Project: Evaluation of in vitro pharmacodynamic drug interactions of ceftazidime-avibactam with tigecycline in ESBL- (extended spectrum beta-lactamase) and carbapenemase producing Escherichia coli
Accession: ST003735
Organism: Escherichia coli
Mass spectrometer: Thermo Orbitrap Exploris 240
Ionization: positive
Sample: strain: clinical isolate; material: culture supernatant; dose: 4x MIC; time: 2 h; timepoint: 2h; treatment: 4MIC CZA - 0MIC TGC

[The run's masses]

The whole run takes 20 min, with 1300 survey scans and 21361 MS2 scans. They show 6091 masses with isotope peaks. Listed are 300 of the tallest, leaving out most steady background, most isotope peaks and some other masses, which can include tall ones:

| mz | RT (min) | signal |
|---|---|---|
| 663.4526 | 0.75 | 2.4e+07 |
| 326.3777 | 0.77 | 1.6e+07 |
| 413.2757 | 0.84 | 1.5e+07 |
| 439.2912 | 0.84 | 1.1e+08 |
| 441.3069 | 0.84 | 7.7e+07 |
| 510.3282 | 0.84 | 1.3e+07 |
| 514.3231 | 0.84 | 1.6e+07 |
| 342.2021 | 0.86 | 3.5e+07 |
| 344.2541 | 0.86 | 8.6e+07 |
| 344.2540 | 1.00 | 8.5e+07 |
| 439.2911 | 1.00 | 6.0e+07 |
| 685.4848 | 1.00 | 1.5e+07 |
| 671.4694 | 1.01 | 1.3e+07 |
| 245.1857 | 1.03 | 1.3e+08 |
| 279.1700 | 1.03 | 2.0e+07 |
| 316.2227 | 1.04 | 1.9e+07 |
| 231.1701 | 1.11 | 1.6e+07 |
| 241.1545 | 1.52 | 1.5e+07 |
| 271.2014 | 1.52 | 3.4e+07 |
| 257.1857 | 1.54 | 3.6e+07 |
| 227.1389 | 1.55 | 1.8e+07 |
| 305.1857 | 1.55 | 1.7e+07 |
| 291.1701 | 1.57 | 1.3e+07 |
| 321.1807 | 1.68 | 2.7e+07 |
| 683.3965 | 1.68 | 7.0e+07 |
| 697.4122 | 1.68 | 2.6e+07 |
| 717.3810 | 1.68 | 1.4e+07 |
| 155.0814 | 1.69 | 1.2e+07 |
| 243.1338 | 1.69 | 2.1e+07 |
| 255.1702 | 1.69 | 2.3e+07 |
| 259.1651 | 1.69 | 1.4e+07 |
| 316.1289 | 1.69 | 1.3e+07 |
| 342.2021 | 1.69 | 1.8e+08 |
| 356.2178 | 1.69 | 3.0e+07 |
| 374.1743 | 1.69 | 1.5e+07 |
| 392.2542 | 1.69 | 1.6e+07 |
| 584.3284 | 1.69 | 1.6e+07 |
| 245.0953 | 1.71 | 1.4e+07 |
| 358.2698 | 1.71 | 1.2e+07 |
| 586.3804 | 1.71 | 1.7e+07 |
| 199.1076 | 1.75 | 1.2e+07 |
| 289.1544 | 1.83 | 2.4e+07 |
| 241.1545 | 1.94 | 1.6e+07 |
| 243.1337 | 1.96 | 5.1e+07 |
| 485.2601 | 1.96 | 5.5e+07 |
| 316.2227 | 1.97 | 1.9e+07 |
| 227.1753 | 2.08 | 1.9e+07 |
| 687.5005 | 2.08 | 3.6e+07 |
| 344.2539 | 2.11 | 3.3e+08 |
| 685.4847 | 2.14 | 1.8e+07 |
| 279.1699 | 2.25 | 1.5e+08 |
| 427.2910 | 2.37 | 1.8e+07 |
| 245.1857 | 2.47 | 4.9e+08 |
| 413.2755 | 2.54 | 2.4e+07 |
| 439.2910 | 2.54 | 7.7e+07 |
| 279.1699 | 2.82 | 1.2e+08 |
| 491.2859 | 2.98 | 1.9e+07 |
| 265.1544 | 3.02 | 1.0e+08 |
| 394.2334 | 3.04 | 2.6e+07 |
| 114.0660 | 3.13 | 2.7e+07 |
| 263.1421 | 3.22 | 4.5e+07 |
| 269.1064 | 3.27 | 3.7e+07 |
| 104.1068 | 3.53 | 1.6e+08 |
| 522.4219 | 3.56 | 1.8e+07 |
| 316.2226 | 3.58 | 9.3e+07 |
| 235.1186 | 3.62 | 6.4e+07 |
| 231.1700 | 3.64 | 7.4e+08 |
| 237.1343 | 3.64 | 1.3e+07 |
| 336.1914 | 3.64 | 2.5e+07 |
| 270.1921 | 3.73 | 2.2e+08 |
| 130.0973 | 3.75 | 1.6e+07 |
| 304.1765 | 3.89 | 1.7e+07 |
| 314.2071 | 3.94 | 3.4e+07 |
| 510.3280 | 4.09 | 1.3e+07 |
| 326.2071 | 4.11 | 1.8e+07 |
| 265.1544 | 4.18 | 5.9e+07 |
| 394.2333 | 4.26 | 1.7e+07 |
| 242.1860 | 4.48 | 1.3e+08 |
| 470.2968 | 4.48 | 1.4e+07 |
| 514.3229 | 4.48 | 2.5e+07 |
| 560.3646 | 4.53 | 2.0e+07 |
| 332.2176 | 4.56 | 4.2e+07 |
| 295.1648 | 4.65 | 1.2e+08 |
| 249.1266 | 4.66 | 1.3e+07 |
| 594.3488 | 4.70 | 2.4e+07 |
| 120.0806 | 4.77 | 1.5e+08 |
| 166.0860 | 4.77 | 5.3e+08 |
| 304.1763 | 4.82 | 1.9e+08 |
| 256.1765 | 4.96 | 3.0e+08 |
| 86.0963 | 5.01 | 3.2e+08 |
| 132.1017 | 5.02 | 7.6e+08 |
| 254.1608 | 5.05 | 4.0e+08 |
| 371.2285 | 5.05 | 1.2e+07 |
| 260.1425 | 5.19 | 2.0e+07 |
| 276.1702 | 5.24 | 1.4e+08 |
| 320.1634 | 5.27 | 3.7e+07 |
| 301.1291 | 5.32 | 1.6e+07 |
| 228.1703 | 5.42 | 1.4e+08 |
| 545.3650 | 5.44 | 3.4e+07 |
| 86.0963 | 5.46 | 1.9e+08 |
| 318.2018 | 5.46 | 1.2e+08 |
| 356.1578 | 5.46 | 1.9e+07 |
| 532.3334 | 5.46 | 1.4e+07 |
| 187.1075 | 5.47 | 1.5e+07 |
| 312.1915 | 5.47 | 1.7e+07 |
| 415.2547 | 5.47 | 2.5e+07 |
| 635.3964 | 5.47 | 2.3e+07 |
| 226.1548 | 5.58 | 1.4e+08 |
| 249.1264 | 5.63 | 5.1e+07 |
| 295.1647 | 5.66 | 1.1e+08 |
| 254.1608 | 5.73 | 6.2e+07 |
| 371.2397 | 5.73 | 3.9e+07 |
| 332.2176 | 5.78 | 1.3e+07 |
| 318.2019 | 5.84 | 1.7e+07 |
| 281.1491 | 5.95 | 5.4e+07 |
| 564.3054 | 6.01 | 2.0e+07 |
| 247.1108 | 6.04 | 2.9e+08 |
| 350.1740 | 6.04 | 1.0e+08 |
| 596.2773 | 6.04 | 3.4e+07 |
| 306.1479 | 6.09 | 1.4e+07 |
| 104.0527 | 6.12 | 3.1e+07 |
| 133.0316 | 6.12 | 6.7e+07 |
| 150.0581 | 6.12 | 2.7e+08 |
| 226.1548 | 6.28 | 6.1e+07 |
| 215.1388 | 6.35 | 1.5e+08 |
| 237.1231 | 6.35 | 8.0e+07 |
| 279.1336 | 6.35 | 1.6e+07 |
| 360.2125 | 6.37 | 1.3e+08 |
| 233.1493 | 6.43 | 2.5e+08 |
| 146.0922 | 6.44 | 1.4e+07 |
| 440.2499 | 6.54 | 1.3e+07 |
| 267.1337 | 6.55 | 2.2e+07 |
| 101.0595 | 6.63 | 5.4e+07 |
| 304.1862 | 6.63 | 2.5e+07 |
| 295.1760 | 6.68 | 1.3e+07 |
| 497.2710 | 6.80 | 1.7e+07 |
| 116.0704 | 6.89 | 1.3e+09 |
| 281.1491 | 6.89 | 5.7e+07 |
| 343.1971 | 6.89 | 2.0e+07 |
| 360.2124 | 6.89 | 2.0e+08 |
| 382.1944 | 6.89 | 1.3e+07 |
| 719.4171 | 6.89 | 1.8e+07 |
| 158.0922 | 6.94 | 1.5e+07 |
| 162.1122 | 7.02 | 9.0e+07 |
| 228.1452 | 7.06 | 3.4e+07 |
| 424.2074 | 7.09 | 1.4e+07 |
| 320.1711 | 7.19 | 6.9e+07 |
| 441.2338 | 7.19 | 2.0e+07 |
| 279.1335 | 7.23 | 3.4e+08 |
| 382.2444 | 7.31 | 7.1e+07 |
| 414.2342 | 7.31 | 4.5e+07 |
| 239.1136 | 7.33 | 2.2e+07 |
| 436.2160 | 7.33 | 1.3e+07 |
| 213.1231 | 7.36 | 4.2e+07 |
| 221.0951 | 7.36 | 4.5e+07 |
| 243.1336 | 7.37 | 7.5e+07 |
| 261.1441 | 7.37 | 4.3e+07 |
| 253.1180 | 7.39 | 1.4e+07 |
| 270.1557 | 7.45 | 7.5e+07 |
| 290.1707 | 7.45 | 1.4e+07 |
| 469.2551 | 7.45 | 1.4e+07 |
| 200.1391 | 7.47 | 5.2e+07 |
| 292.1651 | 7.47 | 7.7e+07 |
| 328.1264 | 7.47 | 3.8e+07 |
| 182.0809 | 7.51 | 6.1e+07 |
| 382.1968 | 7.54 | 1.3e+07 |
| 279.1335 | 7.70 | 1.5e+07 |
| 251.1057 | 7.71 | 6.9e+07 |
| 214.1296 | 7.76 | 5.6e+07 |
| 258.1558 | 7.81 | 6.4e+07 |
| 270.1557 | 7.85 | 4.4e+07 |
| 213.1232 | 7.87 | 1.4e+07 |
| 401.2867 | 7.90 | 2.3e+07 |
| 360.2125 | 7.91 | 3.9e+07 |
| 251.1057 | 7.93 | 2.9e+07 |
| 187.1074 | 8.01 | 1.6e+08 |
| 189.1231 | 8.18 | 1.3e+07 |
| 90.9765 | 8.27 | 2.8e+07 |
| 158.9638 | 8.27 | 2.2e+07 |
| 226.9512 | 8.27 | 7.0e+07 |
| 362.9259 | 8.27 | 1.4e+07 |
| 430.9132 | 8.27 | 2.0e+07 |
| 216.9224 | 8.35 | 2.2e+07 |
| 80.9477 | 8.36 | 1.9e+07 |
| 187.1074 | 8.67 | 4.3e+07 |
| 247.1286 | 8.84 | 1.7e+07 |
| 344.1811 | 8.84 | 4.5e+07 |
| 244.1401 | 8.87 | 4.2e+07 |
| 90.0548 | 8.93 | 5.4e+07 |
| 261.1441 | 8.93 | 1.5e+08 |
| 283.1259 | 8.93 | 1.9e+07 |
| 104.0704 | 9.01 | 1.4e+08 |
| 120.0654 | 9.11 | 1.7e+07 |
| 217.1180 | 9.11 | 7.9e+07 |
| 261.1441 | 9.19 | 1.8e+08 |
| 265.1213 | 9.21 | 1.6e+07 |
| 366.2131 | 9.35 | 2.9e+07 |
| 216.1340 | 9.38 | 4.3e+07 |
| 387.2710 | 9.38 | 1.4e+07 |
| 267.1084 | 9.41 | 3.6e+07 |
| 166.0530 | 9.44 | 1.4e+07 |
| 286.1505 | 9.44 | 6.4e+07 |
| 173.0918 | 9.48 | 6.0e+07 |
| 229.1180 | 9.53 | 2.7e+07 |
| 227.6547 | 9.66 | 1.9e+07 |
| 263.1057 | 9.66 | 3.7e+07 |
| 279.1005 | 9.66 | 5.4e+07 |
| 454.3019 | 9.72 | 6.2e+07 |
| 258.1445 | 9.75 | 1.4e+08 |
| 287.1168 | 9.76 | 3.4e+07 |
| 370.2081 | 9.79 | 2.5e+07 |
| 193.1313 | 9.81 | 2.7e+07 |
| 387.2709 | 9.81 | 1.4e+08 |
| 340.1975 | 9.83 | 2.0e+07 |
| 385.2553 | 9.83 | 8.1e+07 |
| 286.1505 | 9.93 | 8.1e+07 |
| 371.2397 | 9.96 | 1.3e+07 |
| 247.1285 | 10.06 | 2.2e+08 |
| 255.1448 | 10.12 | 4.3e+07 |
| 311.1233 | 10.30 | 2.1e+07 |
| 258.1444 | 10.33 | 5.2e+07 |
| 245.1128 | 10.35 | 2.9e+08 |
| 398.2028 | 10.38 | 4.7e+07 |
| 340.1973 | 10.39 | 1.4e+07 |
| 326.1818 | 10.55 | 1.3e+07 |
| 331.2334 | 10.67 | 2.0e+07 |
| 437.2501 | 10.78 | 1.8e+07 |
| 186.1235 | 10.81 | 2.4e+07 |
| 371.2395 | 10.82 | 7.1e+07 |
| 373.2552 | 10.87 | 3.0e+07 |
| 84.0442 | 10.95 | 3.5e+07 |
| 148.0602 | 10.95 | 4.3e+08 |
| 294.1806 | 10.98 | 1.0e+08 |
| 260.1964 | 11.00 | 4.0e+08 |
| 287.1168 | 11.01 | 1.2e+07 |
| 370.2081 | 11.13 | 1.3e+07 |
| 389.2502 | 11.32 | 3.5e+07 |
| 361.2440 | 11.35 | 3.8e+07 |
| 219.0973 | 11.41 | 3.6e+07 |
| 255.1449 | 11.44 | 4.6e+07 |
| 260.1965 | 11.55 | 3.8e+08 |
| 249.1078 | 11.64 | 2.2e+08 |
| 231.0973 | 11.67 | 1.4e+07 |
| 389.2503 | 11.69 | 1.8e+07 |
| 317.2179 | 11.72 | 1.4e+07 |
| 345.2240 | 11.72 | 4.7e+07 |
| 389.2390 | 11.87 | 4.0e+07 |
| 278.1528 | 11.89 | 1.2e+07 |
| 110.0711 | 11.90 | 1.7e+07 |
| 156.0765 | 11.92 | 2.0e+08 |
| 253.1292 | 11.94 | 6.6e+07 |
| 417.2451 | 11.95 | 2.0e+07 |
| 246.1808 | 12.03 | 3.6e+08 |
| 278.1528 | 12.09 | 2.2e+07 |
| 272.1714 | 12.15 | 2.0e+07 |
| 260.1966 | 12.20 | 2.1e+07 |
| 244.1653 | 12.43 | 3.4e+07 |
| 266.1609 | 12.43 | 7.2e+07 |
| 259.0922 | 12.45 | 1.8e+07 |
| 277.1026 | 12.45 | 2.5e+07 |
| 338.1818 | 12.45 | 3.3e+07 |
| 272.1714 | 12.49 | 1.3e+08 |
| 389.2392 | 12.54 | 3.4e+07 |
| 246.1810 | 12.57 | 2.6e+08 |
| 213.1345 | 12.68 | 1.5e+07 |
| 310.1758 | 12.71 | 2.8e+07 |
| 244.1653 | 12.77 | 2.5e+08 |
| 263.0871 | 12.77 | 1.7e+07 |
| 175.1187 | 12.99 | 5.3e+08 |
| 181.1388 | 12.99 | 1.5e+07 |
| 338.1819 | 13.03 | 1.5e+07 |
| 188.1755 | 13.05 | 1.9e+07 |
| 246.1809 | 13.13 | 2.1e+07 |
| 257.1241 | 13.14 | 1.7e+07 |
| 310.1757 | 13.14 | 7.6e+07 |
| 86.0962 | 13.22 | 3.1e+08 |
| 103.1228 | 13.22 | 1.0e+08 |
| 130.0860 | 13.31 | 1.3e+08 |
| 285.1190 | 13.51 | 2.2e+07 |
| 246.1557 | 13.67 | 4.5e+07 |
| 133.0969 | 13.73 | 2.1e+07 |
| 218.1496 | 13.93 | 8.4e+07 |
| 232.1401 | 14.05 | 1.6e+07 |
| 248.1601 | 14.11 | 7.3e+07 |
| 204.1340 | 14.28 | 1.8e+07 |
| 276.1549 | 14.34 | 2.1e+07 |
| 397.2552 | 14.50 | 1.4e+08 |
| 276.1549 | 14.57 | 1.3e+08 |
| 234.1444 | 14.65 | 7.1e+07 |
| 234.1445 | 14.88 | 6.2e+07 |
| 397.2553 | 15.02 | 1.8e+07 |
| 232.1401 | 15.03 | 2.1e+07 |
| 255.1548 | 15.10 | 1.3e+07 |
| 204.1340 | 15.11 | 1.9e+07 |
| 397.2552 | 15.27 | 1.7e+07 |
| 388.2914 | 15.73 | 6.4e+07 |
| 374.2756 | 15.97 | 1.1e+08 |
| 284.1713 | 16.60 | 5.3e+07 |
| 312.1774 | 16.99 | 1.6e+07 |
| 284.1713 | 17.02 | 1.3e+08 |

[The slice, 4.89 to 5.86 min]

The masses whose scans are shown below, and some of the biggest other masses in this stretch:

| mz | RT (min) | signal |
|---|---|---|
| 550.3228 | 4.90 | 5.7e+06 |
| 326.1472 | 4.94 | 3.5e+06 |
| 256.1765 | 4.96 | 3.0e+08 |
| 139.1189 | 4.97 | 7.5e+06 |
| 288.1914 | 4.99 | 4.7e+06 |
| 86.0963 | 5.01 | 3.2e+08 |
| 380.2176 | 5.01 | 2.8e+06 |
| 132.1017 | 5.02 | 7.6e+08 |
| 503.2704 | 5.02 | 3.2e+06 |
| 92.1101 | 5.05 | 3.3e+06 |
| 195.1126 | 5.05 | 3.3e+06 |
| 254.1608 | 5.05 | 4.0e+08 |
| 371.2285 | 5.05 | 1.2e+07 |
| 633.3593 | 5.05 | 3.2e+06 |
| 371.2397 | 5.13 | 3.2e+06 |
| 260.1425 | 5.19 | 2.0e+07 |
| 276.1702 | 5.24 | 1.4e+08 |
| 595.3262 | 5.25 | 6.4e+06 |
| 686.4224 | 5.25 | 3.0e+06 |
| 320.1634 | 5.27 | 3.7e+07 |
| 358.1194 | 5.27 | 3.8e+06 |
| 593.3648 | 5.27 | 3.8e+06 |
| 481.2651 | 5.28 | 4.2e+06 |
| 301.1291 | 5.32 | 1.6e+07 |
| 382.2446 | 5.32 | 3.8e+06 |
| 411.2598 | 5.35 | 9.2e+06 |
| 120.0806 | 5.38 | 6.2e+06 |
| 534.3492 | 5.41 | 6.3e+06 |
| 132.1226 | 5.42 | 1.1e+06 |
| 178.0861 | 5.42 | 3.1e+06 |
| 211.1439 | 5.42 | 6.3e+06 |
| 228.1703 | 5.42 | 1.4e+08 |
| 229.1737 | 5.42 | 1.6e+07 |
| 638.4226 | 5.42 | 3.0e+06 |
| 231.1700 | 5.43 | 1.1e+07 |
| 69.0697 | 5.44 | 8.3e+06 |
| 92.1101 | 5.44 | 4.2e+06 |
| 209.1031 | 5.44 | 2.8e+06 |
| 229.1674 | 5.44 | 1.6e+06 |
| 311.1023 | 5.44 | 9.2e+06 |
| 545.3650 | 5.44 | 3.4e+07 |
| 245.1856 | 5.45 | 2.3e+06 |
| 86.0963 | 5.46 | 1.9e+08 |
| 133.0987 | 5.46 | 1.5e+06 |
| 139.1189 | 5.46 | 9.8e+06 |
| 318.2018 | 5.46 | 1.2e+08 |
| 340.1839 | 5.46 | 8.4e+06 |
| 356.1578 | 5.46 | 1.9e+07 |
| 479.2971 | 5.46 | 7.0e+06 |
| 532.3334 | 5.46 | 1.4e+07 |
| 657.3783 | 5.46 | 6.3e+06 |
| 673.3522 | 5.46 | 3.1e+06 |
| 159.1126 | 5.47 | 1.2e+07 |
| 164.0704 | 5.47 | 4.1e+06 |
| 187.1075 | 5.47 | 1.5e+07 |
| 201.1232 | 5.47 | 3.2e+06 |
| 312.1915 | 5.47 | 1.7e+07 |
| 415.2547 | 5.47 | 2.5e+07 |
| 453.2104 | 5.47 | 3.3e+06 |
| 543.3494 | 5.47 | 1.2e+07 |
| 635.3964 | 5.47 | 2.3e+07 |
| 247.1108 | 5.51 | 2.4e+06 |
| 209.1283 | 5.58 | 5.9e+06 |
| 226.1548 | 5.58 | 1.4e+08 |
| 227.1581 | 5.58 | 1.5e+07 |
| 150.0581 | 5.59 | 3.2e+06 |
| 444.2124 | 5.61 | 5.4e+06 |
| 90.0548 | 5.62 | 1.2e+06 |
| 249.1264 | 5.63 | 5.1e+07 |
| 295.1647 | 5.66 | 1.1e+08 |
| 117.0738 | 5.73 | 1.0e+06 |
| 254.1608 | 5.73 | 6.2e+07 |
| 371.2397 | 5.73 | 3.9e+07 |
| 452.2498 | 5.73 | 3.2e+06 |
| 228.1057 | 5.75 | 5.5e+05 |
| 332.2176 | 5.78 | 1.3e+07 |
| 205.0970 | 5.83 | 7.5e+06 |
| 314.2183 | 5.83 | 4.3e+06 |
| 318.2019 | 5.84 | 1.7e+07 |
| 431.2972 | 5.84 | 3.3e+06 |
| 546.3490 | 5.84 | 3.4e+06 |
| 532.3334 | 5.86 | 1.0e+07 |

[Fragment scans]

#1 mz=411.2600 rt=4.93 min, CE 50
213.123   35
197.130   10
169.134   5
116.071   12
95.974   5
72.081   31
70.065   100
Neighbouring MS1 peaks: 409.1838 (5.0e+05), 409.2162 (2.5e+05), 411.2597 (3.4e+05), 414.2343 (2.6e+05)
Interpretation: [M+H]+ of C20H34N4O5; a weak lead is CC(C)C(N)C(=O)NC(C(=O)N1CCCC1C(=O)N1CCCC1C(=O)O)C(C)C or something close to it. Confidence 0.53.
Peak assignments: 213.123 = C10H17N2O3+ (loss of C10H18N2O2) | 116.071 = C5H10NO2+ | 72.081 = C4H10N+ | 70.065 = C4H8N+
Possible structures for C20H34N4O5 [M+H]+ (probability): 0.49 CC(C)C(N)C(=O)NC(C(=O)N1CCCC1C(=O)N1CCCC1C(=O)O)C(C)C | 0.51 other

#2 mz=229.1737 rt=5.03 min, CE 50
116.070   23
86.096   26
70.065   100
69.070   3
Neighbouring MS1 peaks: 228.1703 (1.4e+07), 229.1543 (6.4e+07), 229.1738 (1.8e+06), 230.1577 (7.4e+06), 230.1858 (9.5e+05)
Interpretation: Composition C11H22N3O2+; not identified further. The selected precursor is its M+1 isotope peak. Confidence 0.97. The spectrum may be mixed.

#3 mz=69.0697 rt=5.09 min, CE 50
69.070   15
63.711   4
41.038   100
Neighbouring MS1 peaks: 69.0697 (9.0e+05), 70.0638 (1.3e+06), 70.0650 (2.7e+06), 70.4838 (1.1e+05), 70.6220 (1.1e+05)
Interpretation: Composition C5H9+; not identified further. This scan alone may not settle the call. Confidence 0.93.
Peak assignments: 69.070 = C5H9+ (precursor) | 41.038 = C3H5+ (loss of C2H4)

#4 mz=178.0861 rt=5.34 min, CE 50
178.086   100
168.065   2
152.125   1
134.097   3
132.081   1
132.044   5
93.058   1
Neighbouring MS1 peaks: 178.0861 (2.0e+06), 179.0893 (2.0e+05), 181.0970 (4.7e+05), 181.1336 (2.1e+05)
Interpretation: Composition C10H12NO2+; not identified further. Confidence 0.99.
Peak assignments: 178.086 = C10H12NO2+ (precursor) | 134.097 = C9H12N+ (loss of CO2) | 132.081 = C9H10N+ (loss of CH2O2) | 132.044 = C8H6NO+ (loss of C2H6O) | 93.058 = C6H7N+•

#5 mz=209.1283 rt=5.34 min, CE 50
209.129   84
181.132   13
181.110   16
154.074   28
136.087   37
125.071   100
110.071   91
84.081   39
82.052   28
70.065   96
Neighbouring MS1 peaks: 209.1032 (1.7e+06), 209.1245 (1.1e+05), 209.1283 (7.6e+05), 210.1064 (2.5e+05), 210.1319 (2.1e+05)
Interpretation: Composition C11H17N2O2+; not identified further. Confidence 0.99.
Peak assignments: 209.129 = C11H17N2O2+ (precursor) | 181.110 = C10H15NO2+• | 154.074 = C7H10N2O2+• | 125.071 = C6H9N2O+ (loss of C5H8O) | 84.081 = C5H10N+ (loss of C6H7NO2) | 70.065 = C4H8N+ (loss of C7H9NO2)

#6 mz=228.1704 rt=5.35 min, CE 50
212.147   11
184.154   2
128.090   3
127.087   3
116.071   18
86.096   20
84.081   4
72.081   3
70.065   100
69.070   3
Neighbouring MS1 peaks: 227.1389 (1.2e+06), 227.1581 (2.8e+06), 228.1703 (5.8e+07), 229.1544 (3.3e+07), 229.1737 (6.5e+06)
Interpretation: Composition C11H22N3O2+; not identified further. Confidence 0.97.
Peak assignments: 116.071 = C5H10NO2+ (loss of C6H12N2) | 86.096 = C5H12N+ (loss of C6H10N2O2) | 70.065 = C4H8N+ (loss of C7H14N2O2)

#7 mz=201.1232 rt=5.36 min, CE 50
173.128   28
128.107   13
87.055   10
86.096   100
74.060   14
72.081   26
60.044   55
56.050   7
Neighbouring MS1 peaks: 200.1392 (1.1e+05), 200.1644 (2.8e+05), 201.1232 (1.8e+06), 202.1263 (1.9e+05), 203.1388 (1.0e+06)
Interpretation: Composition C9H17N2O3+; not identified further. Confidence 1.00. Likely class: Carboxylic acids and derivatives.
Peak assignments: 173.128 = C8H17N2O2+ (loss of CO) | 128.107 = C7H14NO+ (loss of C2H3NO2) | 87.055 = C3H7N2O+ (loss of C6H10O2) | 86.096 = C5H12N+ (loss of C4H5NO3) | 74.060 = C3H8NO+ (loss of C6H9NO2) | 72.081 = C4H10N+ (loss of C5H7NO3) | 60.044 = C2H6NO+ (loss of C7H11NO2) | 56.050 = C3H6N+ (loss of C6H11NO3)

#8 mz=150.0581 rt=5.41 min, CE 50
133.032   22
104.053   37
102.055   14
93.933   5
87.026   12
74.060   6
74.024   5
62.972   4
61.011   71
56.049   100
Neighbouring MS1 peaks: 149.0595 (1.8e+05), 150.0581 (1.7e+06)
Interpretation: [M+H]+, C5H11NO2S, CSCCC(N)C(=O)O, Methionine [level 2].
Peak assignments: 133.032 = C5H9O2S+ (loss of NH3) | 104.053 = C4H10NS+ (loss of CH2O2) | 102.055 = C4H8NO2+ (loss of CH4S) | 87.026 = C4H7S+ (loss of CH5NO2) | 74.060 = C3H8NO+ (loss of C2H4OS) | 74.024 = C2H4NO2+ (loss of C3H8S) | 61.011 = C2H5S+ (loss of C3H7NO2) | 56.049 = C3H6N+ (loss of C2H6O2S)

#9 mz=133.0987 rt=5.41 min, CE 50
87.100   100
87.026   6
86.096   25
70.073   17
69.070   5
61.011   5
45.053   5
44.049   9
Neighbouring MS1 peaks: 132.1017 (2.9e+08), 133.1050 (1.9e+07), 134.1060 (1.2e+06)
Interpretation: By mass alone: 86.096 C5H12N+, 44.049 C2H6N+. Possible markers: 86.096 (leucine or isoleucine immonium). Formula: undetermined. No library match. The spectrum may be mixed.

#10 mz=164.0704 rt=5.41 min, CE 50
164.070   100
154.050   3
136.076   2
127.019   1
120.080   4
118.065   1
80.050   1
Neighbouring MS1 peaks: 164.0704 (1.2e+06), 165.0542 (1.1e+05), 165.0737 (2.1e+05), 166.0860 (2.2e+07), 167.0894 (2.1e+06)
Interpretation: Composition C9H10NO2+; not identified further. Confidence 1.00.
Peak assignments: 164.070 = C9H10NO2+ (precursor) | 136.076 = C8H10NO+ (loss of CO) | 120.080 = C8H10N+ (loss of CO2) | 118.065 = C8H8N+ (loss of CH2O2) | 80.050 = C5H6N+ (loss of C4H4O2)
Possible structures for C9H9NO2 [M+H]+ (probability): 0.19 2-cyclopropylpyridine-4-carboxylic acid, O=C(O)c1ccnc(C2CC2)c1 | 0.81 other

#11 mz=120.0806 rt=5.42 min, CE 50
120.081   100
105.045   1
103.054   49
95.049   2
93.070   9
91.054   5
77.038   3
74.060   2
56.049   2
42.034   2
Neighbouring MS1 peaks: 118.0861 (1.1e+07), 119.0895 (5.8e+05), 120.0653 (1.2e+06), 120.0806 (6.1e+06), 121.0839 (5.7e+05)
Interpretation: Composition C8H10N+; not identified further. May be an in-source fragment. Confidence 1.00.
Peak assignments: 120.081 = C8H10N+ (precursor) | 103.054 = C8H7+ (loss of NH3) | 93.070 = C7H9+ (loss of HCN) | 91.054 = C7H7+ (loss of CH3N) | 77.038 = C6H5+ (loss of C2H5N)

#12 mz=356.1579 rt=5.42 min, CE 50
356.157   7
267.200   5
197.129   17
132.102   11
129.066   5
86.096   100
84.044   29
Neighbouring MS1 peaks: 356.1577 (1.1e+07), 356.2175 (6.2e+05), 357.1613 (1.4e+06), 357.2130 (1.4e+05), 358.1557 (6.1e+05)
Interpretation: Likely formula C14H27N3O5 ([M+K]+, ion C14H27KN3O5+). This ion alone may not settle the call. Confidence 0.90.
Peak assignments: 356.157 = C14H27KN3O5+ (precursor) | 197.129 = C10H17N2O2+ (loss of C4H10KNO3) | 132.102 = C6H14NO2+ | 129.066 = C5H9N2O2+ | 86.096 = C5H12N+ | 84.044 = C4H6NO+

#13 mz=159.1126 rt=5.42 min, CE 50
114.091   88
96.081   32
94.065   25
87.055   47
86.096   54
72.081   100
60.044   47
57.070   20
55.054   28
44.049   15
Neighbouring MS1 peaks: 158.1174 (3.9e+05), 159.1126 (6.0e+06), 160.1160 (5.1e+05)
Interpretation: Composition C7H15N2O2+; not identified further. Confidence 1.00.
Peak assignments: 114.091 = C6H12NO+ (loss of CH3NO) | 96.081 = C6H10N+ (loss of CH5NO2) | 94.065 = C6H8N+ | 87.055 = C3H7N2O+ (loss of C4H8O) | 86.096 = C5H12N+ (loss of C2H3NO2) | 72.081 = C4H10N+ (loss of C3H5NO2) | 60.044 = C2H6NO+ (loss of C5H9NO) | 57.070 = C4H9+ (loss of C3H6N2O2) | 55.054 = C4H7+ (loss of C3H8N2O2) | 44.049 = C2H6N+ (loss of C5H9NO2)

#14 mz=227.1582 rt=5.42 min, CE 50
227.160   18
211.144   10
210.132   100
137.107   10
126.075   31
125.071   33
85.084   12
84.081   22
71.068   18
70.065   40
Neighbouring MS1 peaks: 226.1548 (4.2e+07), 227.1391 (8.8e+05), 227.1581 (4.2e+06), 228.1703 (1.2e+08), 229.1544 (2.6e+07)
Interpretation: Composition C11H20N3O2+; not identified further. The selected precursor is its M+1 isotope peak.

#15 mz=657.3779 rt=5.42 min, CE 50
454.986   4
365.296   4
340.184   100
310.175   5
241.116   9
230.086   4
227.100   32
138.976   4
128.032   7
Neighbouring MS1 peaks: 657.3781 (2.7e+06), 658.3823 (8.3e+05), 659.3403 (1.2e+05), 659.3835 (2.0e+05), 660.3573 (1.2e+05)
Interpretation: Comes out with scan 12, and together they fit one molecule, C14H27N3O5, as [M+K]+ there and [2M+Na]+ here. That would make the ion C28H54N6NaO10+.
Peak assignments: 340.184 = C14H27N3NaO5+ | 227.100 = C8H16N2NaO4+ | 128.032 = C3H7NNaO3+

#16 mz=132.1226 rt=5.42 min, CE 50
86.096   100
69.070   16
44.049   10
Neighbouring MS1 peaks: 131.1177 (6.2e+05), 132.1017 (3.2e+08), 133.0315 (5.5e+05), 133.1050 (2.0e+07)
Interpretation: Formula: undetermined. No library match. The spectrum may be mixed.

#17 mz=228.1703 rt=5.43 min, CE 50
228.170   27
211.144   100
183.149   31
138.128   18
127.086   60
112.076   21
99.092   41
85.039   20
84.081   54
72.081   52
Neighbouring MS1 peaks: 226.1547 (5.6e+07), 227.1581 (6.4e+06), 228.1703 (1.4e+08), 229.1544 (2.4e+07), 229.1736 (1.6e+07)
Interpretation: Composition C11H22N3O2+; not identified further. Confidence 0.97.
Peak assignments: 228.170 = C11H22N3O2+ (precursor) | 211.144 = C11H19N2O2+ (loss of NH3) | 183.149 = C10H19N2O+ (loss of CH3NO) | 138.128 = C9H16N+ (loss of C2H6N2O2) | 127.086 = C6H11N2O+ (loss of C5H11NO) | 112.076 = C6H10NO+ (loss of C5H12N2O) | 99.092 = C5H11N2+ (loss of C6H11NO2) | 85.039 = C3H5N2O+ (loss of C8H17NO) | 84.081 = C5H10N+ (loss of C6H12N2O2) | 72.081 = C4H10N+ (loss of C7H12N2O2)

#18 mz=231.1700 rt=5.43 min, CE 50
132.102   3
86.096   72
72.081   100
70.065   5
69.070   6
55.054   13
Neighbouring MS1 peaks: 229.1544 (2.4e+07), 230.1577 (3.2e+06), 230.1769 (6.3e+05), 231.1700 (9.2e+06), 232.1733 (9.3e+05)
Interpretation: Neutral formula C11H22N2O3 ([M+H]+); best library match ValylIsoleucine, SMILES CCC(C)C(NC(=O)C(N)C(C)C)C(=O)O. No standard was run, so an isomer is possible.
Peak assignments: 132.102 = C6H14NO2+ (loss of C5H9NO) | 86.096 = C5H12N+ (loss of C6H11NO3) | 72.081 = C4H10N+ (loss of C7H13NO3) | 70.065 = C4H8N+ (loss of C7H15NO3) | 55.054 = C4H7+ (loss of C7H16N2O3)

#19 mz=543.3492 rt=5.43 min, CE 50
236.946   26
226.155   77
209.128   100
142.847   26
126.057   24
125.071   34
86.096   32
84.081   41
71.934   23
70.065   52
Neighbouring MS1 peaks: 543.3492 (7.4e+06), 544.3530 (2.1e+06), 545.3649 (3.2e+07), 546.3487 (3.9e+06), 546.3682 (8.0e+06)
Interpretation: By mass alone: 125.071 C6H9N2O+, 86.096 C5H12N+, 84.081 C5H10N+, 70.065 C4H8N+. Possible markers: 86.096 (leucine or isoleucine immonium), 84.081 (lysine or pipecolate immonium), 70.065 (proline immonium). Formula candidates: C25H47N6O7+, score 0.12. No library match.

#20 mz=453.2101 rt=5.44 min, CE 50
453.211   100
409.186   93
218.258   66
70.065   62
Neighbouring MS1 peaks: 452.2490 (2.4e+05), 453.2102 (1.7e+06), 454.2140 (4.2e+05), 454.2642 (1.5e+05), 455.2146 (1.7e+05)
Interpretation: Composition C19H34KN4O6+; not identified further. This ion alone may not settle the call.

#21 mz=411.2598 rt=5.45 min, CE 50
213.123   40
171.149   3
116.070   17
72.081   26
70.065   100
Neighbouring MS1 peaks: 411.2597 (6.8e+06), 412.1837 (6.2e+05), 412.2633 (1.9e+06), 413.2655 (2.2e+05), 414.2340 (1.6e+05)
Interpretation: [M+H]+ of C20H34N4O5; a weak lead is CC(C)C(N)C(=O)NC(C(=O)N1CCCC1C(=O)N1CCCC1C(=O)O)C(C)C or something close to it. Confidence 0.53. Likely class: Polypeptides.
Peak assignments: 213.123 = C10H17N2O3+ (loss of C10H18N2O2) | 116.070 = C5H10NO2+ | 72.081 = C4H10N+ | 70.065 = C4H8N+
Possible structures for C20H34N4O5 [M+H]+ (probability): 0.49 CC(C)C(N)C(=O)NC(C(=O)N1CCCC1C(=O)N1CCCC1C(=O)O)C(C)C | 0.51 other

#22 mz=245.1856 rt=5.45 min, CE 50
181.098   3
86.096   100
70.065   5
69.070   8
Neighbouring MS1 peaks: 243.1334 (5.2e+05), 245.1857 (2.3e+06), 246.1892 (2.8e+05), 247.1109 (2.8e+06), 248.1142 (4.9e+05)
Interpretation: [M+H]+ of C12H24N2O3; a weak lead is H-Leu-Ile-OH, CCC(C)C(NC(=O)C(N)CC(C)C)C(=O)O or something close to it. Confidence 0.58. Likely class: Carboxylic acids and derivatives.
Peak assignments: 86.096 = C5H12N+ (loss of C7H13NO3) | 70.065 = C4H8N+ (loss of C8H17NO3) | 69.070 = C5H9+ (loss of C7H16N2O3)

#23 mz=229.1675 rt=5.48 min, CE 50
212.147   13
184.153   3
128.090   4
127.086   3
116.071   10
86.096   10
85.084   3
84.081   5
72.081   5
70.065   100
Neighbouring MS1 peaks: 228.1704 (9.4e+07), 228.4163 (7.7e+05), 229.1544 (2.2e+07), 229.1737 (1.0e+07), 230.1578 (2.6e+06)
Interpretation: By mass alone: 116.071 C5H10NO2+, 86.096 C5H12N+, 70.065 C4H8N+. Possible markers: 70.065 (proline immonium). Formula: undetermined. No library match. The spectrum may be mixed.

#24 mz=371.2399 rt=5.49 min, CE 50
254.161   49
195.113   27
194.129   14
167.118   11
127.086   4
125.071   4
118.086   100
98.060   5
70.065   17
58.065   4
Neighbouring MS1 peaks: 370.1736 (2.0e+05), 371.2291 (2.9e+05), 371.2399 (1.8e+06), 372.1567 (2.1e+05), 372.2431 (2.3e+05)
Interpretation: Formula candidates: C16H31N6O4+, score 0.51. Top candidate: [M+H]+ of C16H30N6O4. Under C16H31N6O4+: fragments: 254.161 C11H20N5O2+, 195.113 C10H15N2O2+, 194.129 C10H16N3O+, 167.118 C9H15N2O+, 127.086 C6H11N2O+, 125.071 C6H9N2O+, 118.086 C5H12NO2+, 98.060 C5H8NO+, 70.065 C4H8N+, 58.065 C3H8N+. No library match.

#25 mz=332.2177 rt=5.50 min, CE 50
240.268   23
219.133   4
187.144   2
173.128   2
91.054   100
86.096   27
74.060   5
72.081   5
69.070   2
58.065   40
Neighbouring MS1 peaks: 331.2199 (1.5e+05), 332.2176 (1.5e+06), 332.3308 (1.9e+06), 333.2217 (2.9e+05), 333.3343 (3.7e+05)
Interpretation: Likely formula C15H29N3O5 ([M+H]+, ion C15H30N3O5+). This scan alone may not settle the call. Confidence 0.92. The spectrum may be mixed.
Peak assignments: 219.133 = C9H19N2O4+ (loss of C6H11NO) | 91.054 = C7H7+ | 86.096 = C5H12N+ | 74.060 = C3H8NO+ | 72.081 = C4H10N+ | 58.065 = C3H8N+
Possible structures for C15H29N3O5 [M+H]+ (probability): 0.45 Ile-Thr-Val, CCC(C)C(N)C(=O)NC(C(=O)NC(C(=O)O)C(C)C)C(C)O | 0.07 Leu-Thr-Val, CC(C)CC(N)C(=O)NC(C(=O)NC(C(=O)O)C(C)C)C(C)O | 0.48 other

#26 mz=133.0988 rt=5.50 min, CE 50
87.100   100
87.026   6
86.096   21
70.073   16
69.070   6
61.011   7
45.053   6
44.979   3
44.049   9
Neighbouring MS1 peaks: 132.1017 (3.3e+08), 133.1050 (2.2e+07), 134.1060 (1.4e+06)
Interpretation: By mass alone: 86.096 C5H12N+, 69.070 C5H9+, 44.049 C2H6N+. Possible markers: 86.096 (leucine or isoleucine immonium). Formula: undetermined. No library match. The spectrum may be mixed.

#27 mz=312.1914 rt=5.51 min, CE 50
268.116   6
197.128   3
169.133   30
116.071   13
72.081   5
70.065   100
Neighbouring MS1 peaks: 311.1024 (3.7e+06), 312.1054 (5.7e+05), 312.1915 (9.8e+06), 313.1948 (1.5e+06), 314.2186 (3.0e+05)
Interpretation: [M+H]+ of C15H25N3O4; a weak lead is Pro-Val-Pro, CC(C)C(NC(=O)C1CCCN1)C(=O)N1CCCC1C(=O)O or something close to it. Confidence 0.64. Likely class: Carboxylic acids and derivatives.
Peak assignments: 169.133 = C9H17N2O+ (loss of C6H9NO3) | 116.071 = C5H10NO2+ (loss of C10H16N2O2) | 72.081 = C4H10N+ | 70.065 = C4H8N+

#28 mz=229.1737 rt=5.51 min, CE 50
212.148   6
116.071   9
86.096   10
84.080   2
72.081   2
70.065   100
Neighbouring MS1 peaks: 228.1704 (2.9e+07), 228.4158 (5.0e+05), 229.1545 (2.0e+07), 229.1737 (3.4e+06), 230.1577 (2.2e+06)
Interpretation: Composition C11H22N3O2+; not identified further. The selected precursor is its M+1 isotope peak. Confidence 0.95. The spectrum may be mixed.

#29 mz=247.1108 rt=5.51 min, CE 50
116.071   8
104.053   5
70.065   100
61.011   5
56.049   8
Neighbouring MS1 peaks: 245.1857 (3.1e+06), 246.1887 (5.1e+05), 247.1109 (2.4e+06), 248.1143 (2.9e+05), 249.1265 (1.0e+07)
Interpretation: [M+H]+ of C10H18N2O3S; probably Methionylproline, CSCCC(N)C(=O)N1CCCC1C(=O)O or a near isomer. Confidence 0.73.
Peak assignments: 116.071 = C5H10NO2+ (loss of C5H9NOS) | 104.053 = C4H10NS+ (loss of C6H9NO3) | 70.065 = C4H8N+ (loss of C6H11NO3S) | 61.011 = C2H5S+ (loss of C8H14N2O3) | 56.049 = C3H6N+ (loss of C7H13NO3S)

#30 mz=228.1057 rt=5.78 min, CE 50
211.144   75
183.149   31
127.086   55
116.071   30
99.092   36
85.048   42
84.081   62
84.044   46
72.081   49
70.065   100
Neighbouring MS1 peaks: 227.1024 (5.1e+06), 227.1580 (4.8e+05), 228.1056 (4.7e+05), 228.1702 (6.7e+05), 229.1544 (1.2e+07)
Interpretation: [M+H]+ of C10H14N2O4; a weak lead is PyroGlu-Pro, O=C1CCC(C(=O)N2CCCC2C(=O)O)N1 or something close to it. Confidence 0.54. Likely class: Carboxylic acids and derivatives. The selected precursor is its M+1 isotope peak. The spectrum may be mixed.

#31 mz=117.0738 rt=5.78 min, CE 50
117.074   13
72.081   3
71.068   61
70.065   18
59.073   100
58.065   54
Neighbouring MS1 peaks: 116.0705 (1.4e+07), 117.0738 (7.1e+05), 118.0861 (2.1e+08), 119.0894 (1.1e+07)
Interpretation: [M+H]+ of C5H9NO2, probably Proline, O=C(O)C1CCCN1. The selected precursor is its M+1 isotope peak. Confidence 0.84.

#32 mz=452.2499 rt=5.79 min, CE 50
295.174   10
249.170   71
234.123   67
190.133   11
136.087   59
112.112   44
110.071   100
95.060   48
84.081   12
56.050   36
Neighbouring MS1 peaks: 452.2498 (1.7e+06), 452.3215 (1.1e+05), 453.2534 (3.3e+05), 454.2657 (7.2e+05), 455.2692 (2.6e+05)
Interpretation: Ion formula probably C21H34N5O6+. This scan alone may not settle the call. Confidence 0.77.
Peak assignments: 234.123 = C12H16N3O2+ | 190.133 = C11H16N3+ | 136.087 = C7H10N3+ | 112.112 = C7H14N+ | 110.071 = C5H8N3+ | 95.060 = C5H7N2+ | 84.081 = C5H10N+ | 56.050 = C3H6N+

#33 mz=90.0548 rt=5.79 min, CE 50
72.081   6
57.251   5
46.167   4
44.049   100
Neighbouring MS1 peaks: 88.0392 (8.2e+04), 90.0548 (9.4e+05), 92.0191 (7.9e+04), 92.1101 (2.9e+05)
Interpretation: Composition C3H8NO2+; not identified further. May be an in-source fragment. Confidence 1.00.
Peak assignments: 44.049 = C2H6N+ (loss of CH2O2)

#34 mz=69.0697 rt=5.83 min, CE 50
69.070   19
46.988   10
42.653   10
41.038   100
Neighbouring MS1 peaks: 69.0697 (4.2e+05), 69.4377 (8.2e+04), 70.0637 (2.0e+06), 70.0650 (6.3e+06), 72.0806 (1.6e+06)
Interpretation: Ion formula probably C5H9+. Confidence 0.80.
Peak assignments: 69.070 = C5H9+ (precursor) | 41.038 = C3H5+ (loss of C2H4)

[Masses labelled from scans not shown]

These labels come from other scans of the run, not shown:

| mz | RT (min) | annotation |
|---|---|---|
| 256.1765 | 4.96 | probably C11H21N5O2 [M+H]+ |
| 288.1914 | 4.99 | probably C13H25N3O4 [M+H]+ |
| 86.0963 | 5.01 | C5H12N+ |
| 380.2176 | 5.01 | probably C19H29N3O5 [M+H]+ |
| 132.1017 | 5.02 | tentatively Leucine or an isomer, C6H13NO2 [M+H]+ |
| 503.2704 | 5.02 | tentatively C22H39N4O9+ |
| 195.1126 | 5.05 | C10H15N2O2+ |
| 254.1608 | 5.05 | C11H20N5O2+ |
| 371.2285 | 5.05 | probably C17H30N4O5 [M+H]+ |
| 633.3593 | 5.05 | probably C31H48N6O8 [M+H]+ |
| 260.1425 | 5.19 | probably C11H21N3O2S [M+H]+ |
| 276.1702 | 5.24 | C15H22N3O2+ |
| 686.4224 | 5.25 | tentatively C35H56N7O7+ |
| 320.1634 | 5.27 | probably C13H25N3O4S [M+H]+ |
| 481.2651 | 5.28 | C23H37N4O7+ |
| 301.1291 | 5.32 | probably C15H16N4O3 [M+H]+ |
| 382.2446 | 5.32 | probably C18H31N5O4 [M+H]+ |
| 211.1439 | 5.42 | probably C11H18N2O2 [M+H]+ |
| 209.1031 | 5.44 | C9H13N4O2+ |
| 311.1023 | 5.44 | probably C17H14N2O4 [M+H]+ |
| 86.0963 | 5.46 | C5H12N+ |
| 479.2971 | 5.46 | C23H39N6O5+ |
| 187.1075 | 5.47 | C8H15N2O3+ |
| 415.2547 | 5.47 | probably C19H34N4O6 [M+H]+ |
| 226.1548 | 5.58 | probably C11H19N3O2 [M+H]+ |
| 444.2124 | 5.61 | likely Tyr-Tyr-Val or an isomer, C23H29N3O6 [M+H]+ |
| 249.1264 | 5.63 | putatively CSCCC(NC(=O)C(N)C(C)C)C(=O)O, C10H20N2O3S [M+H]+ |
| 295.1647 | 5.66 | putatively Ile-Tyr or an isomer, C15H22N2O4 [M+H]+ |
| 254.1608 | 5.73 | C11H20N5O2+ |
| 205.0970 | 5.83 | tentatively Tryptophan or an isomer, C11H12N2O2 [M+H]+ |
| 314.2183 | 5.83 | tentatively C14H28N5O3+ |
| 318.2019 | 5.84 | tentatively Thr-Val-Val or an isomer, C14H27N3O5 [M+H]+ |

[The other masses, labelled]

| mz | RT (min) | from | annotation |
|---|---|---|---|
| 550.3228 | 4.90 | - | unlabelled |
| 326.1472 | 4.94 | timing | probably [M+K]+ of the molecule that gives 288.1914 (C13H25N3O4) |
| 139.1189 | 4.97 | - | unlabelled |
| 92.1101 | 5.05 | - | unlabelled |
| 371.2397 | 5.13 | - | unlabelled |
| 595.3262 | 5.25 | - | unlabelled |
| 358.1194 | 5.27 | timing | probably [M+K]+ of the molecule that gives 320.1634 (C13H25N3O4S) |
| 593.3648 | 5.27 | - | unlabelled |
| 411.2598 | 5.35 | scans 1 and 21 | tentatively CC(C)C(N)C(=O)NC(C(=O)N1CCCC1C(=O)N1CCCC1C(=O)O)C(C)C or an isomer, C20H34N4O5 [M+H]+ |
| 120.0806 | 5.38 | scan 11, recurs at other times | C8H10N+ (perhaps background, or a peak's tail) |
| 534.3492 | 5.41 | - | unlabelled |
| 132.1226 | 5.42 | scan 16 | unlabelled |
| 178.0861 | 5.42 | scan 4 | C10H12NO2+ |
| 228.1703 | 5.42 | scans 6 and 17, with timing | probably [M+NH4]+ of the molecule that gives 211.1439 (C11H18N2O2) |
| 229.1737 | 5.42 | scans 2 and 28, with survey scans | probably an isotope peak of 228.1703 |
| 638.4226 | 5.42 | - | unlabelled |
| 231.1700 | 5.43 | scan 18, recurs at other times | putatively ValylIsoleucine or an isomer, C11H22N2O3 [M+H]+ (perhaps background, or a peak's tail) |
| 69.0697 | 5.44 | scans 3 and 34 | probably C5H9+ |
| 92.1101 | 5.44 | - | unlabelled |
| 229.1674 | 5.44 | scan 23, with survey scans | probably an isotope peak of 228.1703 |
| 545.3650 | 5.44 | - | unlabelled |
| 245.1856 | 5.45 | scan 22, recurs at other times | tentatively H-Leu-Ile-OH or an isomer, C12H24N2O3 [M+H]+ (perhaps background, or a peak's tail) |
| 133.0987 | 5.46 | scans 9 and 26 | unlabelled |
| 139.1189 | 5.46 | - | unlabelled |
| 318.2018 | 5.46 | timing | probably [M+H]+ of the molecule that gives 356.1578 (C14H27N3O5) |
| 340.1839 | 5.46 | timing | probably [M+Na]+ of the molecule that gives 356.1578 (C14H27N3O5) |
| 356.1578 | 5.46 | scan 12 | probably C14H27N3O5 [M+K]+ |
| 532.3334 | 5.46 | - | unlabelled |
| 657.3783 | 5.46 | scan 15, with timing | probably [2M+Na]+ of the molecule that gives 356.1578 (C14H27N3O5) |
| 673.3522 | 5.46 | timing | probably [2M+K]+ of the molecule that gives 356.1578 (C14H27N3O5) |
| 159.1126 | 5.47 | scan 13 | C7H15N2O2+ |
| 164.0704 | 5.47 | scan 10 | C9H10NO2+ |
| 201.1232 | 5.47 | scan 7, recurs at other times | C9H17N2O3+ (perhaps background, or a peak's tail) |
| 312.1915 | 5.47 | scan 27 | tentatively Pro-Val-Pro or an isomer, C15H25N3O4 [M+H]+ |
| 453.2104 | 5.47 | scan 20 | probably C19H34KN4O6+ |
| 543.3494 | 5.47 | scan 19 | unlabelled |
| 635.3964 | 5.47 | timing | probably [2M+H]+ of the molecule that gives 356.1578 (C14H27N3O5) |
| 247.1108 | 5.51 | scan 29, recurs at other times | likely Methionylproline or an isomer, C10H18N2O3S [M+H]+ (perhaps background, or a peak's tail) |
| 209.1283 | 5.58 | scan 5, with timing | probably [M+H-NH3]+ of the molecule that gives 226.1548 (C11H19N3O2) |
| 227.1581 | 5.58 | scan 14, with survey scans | probably an isotope peak of 226.1548 |
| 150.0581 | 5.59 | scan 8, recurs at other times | putatively Methionine, C5H11NO2S [M+H]+ (perhaps background, or a peak's tail) |
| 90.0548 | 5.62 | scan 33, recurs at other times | C3H8NO2+ (perhaps background, or a peak's tail) |
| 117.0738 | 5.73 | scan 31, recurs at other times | perhaps an isotope peak of C5H10NO2+ (perhaps background, or a peak's tail) |
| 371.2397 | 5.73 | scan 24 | unlabelled |
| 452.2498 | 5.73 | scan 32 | tentatively C21H34N5O6+ |
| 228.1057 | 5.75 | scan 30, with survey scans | probably an isotope peak of 227.1024 |
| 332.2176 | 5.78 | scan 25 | probably C15H29N3O5 [M+H]+ (the spectrum may be mixed) |
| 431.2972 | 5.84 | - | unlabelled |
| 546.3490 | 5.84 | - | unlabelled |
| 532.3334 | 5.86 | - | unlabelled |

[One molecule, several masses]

- At 4.99 min, 2 masses probably come from one molecule, C13H25N3O4: 288.1914 [M+H]+ and 326.1472 [M+K]+.
- At 5.27 min, 2 masses probably come from one molecule, C13H25N3O4S: 320.1634 [M+H]+ and 358.1194 [M+K]+.
- At 5.42 min, 2 masses probably come from one molecule, C11H18N2O2: 211.1439 [M+H]+ and 228.1703 [M+NH4]+.
- At 5.46 min, 6 masses probably come from one molecule, C14H27N3O5: 356.1578 [M+K]+, 318.2018 [M+H]+, 340.1839 [M+Na]+, 635.3964 [2M+H]+, 657.3783 [2M+Na]+ and 673.3522 [2M+K]+.
- At 5.58 min, 2 masses probably come from one molecule, C11H19N3O2: 226.1548 [M+H]+ and 209.1283 [M+H-NH3]+.